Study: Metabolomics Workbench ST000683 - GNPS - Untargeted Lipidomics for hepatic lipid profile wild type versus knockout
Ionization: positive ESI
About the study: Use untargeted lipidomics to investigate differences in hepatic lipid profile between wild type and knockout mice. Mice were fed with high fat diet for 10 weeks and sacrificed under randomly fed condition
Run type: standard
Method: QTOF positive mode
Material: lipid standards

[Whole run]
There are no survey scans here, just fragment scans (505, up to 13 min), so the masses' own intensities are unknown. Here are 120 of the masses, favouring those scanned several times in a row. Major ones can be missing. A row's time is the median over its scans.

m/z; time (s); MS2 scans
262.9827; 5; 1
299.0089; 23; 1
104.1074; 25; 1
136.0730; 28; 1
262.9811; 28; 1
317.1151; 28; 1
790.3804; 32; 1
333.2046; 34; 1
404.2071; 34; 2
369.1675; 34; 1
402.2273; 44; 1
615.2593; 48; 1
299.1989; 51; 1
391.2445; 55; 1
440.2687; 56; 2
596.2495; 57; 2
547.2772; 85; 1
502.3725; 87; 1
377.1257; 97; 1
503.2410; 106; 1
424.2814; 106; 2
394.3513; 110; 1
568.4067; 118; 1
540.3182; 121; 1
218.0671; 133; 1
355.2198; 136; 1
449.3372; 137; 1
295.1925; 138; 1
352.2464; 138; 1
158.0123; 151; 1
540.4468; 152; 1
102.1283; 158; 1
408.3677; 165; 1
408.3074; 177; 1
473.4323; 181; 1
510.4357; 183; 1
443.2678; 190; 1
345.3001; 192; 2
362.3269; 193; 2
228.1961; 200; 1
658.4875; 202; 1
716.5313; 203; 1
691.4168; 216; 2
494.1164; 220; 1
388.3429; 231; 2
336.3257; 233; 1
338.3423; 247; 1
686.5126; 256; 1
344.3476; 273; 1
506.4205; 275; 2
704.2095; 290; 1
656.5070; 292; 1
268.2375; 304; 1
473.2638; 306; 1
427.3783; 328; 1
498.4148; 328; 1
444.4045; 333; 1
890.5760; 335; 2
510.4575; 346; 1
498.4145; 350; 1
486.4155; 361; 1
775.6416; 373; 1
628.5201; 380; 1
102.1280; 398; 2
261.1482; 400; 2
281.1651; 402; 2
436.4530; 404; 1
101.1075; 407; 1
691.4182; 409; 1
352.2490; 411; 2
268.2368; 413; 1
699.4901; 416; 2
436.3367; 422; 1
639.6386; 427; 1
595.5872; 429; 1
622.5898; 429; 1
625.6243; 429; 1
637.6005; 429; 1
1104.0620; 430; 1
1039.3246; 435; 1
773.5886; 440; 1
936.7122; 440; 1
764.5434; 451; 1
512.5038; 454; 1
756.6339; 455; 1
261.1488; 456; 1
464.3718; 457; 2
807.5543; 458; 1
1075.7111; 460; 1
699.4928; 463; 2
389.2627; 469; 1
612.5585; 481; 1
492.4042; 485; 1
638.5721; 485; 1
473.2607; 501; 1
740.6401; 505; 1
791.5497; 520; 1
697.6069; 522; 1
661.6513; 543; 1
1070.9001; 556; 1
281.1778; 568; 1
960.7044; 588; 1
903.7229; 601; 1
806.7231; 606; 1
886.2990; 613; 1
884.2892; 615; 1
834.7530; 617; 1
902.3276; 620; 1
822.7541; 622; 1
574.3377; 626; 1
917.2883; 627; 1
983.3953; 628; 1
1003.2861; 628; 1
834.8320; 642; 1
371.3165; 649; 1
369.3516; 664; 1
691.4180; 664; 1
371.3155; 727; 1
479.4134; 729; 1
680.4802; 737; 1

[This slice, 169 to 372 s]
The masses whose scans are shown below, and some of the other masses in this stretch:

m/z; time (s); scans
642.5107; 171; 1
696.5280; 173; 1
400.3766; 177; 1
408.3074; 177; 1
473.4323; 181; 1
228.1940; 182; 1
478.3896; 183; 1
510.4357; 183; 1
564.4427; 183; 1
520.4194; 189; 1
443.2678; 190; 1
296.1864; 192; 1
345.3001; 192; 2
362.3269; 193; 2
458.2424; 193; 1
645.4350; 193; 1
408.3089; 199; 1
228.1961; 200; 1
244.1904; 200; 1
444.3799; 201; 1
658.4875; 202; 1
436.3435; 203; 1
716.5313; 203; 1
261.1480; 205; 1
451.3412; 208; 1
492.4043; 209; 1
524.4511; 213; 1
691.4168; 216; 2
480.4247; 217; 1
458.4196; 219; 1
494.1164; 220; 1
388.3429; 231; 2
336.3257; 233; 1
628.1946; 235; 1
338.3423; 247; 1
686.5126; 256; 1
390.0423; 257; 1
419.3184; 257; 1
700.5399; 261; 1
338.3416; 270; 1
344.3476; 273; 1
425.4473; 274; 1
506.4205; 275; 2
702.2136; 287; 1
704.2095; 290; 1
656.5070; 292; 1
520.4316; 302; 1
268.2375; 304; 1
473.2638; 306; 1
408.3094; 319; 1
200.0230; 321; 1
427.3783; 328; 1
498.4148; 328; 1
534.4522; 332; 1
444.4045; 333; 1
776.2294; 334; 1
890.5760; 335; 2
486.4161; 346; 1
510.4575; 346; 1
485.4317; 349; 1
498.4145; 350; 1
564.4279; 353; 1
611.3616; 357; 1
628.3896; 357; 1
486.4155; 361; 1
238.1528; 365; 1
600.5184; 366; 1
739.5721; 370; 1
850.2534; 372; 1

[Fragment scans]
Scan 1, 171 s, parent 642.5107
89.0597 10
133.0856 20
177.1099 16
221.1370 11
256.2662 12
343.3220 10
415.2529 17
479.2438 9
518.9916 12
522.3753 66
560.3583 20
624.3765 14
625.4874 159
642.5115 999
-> Mass differences fit NH3 to 625.4874. Fragments with one fitting formula: 89.0597 C4H9O2+.

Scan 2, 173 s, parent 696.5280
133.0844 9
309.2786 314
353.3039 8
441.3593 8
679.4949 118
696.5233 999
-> [M+NH4]+ of C36H70O11; a weak lead is CCCCCCCCC=CCCCCCCCC(=O)OCCOCCOCCOCCOCCOCCOCCOCCOCCO or something close to it.
Annotated peaks:
696.5233 precursor
679.4949 C36H71O11+ loss of NH3
309.2786 C20H37O2+

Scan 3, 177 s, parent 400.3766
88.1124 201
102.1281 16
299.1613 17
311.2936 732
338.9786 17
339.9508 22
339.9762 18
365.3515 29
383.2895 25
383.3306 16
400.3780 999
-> Fragments with one fitting formula: 88.1124 C5H14N+. Formula candidates: C24H50NO3+ 0.39.

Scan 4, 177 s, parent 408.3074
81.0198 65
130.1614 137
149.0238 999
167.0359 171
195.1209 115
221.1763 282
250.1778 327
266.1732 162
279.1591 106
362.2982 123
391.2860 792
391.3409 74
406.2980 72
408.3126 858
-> Ion C24H42NO4+, likely [M+NH4]+ of C24H38O4; structure open.
Annotated peaks:
408.3126 precursor
391.2860 C24H39O4+ loss of NH3
279.1591 C16H23O4+
266.1732 C15H24NO3+
221.1763 C11H25O4+
149.0238 C8H5O3+

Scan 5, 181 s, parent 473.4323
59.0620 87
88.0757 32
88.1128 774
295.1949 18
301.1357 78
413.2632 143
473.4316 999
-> Fragments with one fitting formula: 88.1128 C5H14N+. Formula candidates: C27H57N2O4+ 0.16.

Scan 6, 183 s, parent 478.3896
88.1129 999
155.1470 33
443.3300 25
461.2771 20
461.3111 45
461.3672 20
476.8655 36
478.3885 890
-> Best ion formula, uncertain: C29H52NO4+. Class: Steroids and steroid derivatives.
Annotated peaks:
478.3885 precursor
88.1129 C5H14N+

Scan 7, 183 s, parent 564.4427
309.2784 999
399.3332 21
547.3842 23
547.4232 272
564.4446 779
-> [M+NH4]+ of C30H58O8; probably CCCCCCCCC=CCCCCCCCC(=O)OCCOCCOCCOCCOCCOCCO or a near isomer. Class: Fatty Acyls.
Annotated peaks:
564.4446 precursor
547.4232 C30H59O8+ loss of NH3
309.2784 C20H37O2+

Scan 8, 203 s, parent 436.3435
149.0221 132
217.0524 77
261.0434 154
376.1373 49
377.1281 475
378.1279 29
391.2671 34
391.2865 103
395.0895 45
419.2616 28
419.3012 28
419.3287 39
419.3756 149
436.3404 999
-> Best ion formula, uncertain: C26H46NO4+. This scan alone may not settle the call.

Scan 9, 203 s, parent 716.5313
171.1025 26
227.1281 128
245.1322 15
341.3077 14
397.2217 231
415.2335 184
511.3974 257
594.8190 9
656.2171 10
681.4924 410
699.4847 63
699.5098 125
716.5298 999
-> Mass differences fit NH3 to 699.5098, H2O + NH3 to 681.4924.

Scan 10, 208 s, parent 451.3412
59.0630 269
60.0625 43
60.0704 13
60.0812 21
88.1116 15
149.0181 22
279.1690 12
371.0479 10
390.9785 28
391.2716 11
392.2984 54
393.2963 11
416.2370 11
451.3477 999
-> Fragments with one fitting formula: 88.1116 C5H14N+, 60.0812 C3H10N+.

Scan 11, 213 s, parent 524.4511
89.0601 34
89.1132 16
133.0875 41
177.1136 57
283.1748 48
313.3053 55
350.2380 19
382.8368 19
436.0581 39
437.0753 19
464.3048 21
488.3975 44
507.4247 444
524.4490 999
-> [M+NH4]+ of C28H58O7; a weak lead is CCCCCCCCCCCCCCCCOCCOCCOCCOCCOCCOCCO or something close to it.
Annotated peaks:
524.4490 precursor
507.4247 C28H59O7+ loss of NH3
283.1748 C12H27O7+

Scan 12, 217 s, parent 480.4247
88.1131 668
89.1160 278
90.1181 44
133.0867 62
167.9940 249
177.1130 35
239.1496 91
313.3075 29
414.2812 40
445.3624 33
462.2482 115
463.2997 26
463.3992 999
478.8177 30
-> Best ion formula, uncertain: C26H58NO6+.
Annotated peaks:
463.3992 C26H55O6+ loss of NH3
239.1496 C10H23O6+

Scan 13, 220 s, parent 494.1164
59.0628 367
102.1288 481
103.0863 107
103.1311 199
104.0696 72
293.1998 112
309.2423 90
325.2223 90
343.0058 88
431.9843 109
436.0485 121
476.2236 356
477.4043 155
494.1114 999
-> Fragments with one fitting formula: 104.0696 C4H10NO2+, 103.0863 C4H11N2O+, 102.1288 C6H16N+.

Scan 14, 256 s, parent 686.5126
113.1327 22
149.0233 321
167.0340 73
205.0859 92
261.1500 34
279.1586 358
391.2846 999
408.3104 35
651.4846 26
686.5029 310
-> Formula candidates: C38H73NO7P+ 0.69. If right, neutral C38H72NO7P, [M+H]+. If C38H73NO7P+: peaks explained: 391.2846 C24H39O4+, 279.1586 C16H23O4+, 205.0859 C12H13O3+, 167.0340 C8H7O4+, 149.0233 C8H5O3+.

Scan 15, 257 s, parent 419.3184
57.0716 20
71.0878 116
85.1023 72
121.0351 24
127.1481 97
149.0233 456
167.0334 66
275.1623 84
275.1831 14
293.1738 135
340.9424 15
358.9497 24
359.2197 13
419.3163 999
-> [M+H]+ of C26H42O4; probably Diisononyl phthalate, CC(C)CCCCCCOC(=O)c1ccccc1C(=O)OCCCCCCC(C)C or a near isomer. Class: Benzene and substituted derivatives.
Annotated peaks:
419.3163 precursor
293.1738 C17H25O4+
275.1623 C17H23O3+
167.0334 C8H7O4+
149.0233 C8H5O3+
127.1481 C9H19+
85.1023 C6H13+

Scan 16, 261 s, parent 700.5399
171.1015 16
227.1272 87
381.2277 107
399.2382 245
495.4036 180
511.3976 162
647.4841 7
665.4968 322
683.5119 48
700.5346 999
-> Mass differences fit NH3 to 683.5119. Formula candidates: C39H74NO9+ 0.29.

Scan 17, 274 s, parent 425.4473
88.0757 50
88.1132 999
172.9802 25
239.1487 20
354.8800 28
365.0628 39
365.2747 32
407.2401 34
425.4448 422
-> Fragments with one fitting formula: 88.1132 C5H14N+, 88.0757 C4H10NO+. Formula candidates: C27H57N2O+ 0.16.

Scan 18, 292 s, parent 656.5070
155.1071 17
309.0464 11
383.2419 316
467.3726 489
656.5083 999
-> Best ion formula, uncertain: C37H70NO8+.
Annotated peaks:
656.5083 precursor
467.3726 C28H51O5+
383.2419 C21H35O6+

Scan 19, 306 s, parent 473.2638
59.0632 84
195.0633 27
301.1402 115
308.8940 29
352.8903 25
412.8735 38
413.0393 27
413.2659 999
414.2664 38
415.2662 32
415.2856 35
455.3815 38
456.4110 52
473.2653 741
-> Formula candidates: C26H37N2O6+ 0.09.

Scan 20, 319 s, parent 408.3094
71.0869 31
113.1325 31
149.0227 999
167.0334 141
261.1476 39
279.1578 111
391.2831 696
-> Ion C24H42NO4+, likely [M+NH4]+ of C24H38O4; structure open.
Annotated peaks:
391.2831 C24H39O4+ loss of NH3
279.1578 C16H23O4+
167.0334 C8H7O4+
149.0227 C8H5O3+

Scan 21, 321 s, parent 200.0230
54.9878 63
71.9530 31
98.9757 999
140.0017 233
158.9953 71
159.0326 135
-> Probably not a sample metabolite as such: calcium adduct ion, CaC6H10NO4+.

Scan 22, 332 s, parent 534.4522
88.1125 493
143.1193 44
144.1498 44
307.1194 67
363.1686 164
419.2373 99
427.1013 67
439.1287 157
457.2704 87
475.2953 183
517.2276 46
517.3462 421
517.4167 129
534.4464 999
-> Fragments with one fitting formula: 144.1498 C7H18N3+, 143.1193 C7H15N2O+, 88.1125 C5H14N+.

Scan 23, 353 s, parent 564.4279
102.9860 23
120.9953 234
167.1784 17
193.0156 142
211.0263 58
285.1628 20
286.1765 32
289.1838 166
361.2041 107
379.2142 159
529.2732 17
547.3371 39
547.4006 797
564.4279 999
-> [M+NH4]+ of C30H58O6S; a weak lead is Propanoic acid, 3,3'-sulfonylbis-, didodecyl ester, CCCCCCCCCCCCOC(=O)CCS(=O)(=O)CCC(=O)OCCCCCCCCCCCC or something close to it.
Annotated peaks:
564.4279 precursor
547.4006 C30H59O6S+ loss of NH3
379.2142 C18H35O6S+
289.1838 C15H29O3S+
211.0263 C6H11O6S+
193.0156 C6H9O5S+
120.9953 C3H5O3S+

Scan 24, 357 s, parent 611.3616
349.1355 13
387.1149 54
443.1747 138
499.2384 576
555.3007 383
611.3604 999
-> Best ion formula, uncertain: C40H52O3P+.
Ranked candidates for C40H51O3P [M+H]+:
CC(C)(C)c1ccc(OP(Oc2ccc(-c3ccccc3)cc2)Oc2ccc(C(C)(C)C)cc2C(C)(C)C)c(C(C)(C)C)c1 (in silico), p=0.10
not listed, p=0.90
Annotated peaks:
611.3604 precursor
555.3007 C36H44O3P+ loss of C4H8
499.2384 C32H36O3P+
443.1747 C28H28O3P+
387.1149 C24H20O3P+

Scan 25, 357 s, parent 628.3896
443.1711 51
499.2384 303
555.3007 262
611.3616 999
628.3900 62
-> Mass differences fit NH3 to 611.3616. Formula candidates: C29H58NO13+ 0.50.

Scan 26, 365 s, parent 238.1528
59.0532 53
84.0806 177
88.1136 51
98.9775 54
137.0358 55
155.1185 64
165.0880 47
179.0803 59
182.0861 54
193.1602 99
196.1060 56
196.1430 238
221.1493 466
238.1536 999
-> Mass differences fit C2H2O to 196.1430, C3H6 to 196.1060, C3H9N to 179.0803. Fragments with one fitting formula: 84.0806 C5H10N+. Possible markers: 84.0806 (lysine or pipecolate immonium).

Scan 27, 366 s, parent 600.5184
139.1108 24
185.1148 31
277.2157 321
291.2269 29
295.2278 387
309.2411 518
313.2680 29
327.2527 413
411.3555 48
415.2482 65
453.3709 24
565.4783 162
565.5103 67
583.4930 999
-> Ion C35H70NO6+, likely [M+NH4]+ of C35H66O6; structure open.
Annotated peaks:
583.4930 C35H67O6+ loss of NH3
327.2527 C19H35O4+
309.2411 C19H33O3+
295.2278 C18H31O3+
277.2157 C18H29O2+

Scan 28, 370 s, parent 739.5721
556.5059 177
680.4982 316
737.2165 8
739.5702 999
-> Ion C40H81N2NaO6P+, likely [M+Na]+ of C40H81N2O6P; structure open. Class: Sphingolipids.
Annotated peaks:
739.5702 precursor
680.4982 C37H72NNaO6P+ loss of C3H9N

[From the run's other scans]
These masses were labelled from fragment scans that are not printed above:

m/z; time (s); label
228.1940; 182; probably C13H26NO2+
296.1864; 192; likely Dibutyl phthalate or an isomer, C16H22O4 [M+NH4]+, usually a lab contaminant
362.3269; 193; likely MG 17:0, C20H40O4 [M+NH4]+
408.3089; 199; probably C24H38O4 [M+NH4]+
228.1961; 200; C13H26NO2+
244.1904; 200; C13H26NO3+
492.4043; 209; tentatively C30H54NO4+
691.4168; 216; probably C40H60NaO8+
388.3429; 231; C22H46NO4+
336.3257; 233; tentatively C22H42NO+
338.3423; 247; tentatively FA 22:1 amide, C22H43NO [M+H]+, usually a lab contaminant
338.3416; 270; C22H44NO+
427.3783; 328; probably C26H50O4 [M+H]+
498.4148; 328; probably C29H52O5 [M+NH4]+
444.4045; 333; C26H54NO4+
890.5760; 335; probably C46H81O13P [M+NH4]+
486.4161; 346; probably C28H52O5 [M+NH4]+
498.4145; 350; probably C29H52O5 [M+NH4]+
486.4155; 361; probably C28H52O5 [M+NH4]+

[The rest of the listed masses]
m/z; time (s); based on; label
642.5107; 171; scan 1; not assigned
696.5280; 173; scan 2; tentatively CCCCCCCCC=CCCCCCCCC(=O)OCCOCCOCCOCCOCCOCCOCCOCCOCCO or an isomer, C36H70O11 [M+NH4]+, usually a lab contaminant
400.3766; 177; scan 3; not assigned
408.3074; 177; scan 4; probably C24H38O4 [M+NH4]+
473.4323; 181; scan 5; not assigned
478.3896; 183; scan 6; tentatively C29H52NO4+
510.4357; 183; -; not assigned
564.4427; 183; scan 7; likely CCCCCCCCC=CCCCCCCCC(=O)OCCOCCOCCOCCOCCOCCO or an isomer, C30H58O8 [M+NH4]+, usually a lab contaminant
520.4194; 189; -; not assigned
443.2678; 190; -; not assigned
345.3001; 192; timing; probably [M+H]+ of the molecule that gives 362.3269 (likely MG 17:0)
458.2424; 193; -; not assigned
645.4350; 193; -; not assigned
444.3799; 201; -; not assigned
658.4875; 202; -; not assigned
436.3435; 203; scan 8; tentatively C26H46NO4+
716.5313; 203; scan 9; not assigned
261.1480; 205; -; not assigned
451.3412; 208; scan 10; not assigned
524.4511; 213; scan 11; tentatively CCCCCCCCCCCCCCCCOCCOCCOCCOCCOCCOCCO or an isomer, C28H58O7 [M+NH4]+, usually a lab contaminant
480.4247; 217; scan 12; tentatively C26H58NO6+
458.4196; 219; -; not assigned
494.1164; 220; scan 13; not assigned
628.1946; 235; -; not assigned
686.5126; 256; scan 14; not assigned
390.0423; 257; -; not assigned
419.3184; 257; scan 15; likely Diisononyl phthalate or an isomer, C26H42O4 [M+H]+, usually a lab contaminant
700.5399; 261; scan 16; not assigned
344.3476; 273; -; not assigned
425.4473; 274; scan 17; not assigned
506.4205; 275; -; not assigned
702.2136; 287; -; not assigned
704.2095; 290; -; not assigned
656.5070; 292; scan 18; tentatively C37H70NO8+
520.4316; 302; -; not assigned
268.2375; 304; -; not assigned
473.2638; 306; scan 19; not assigned
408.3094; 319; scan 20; probably C24H38O4 [M+NH4]+
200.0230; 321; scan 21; probably a calcium adduct ion
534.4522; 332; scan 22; not assigned
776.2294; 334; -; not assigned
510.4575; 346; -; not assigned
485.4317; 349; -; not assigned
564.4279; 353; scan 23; tentatively Propanoic acid, 3,3'-sulfonylbis-, didodecyl ester or an isomer, C30H58O6S [M+NH4]+, usually a lab contaminant
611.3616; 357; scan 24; tentatively C40H52O3P+
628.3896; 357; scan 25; not assigned
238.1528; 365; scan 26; not assigned
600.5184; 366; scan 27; probably C35H66O6 [M+NH4]+
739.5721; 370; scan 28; probably C40H81N2O6P [M+Na]+
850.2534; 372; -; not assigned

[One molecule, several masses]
- At 193 s, 2 masses probably come from one molecule, likely MG 17:0 (C20H40O4): 362.3269 [M+NH4]+ and 345.3001 [M+H]+.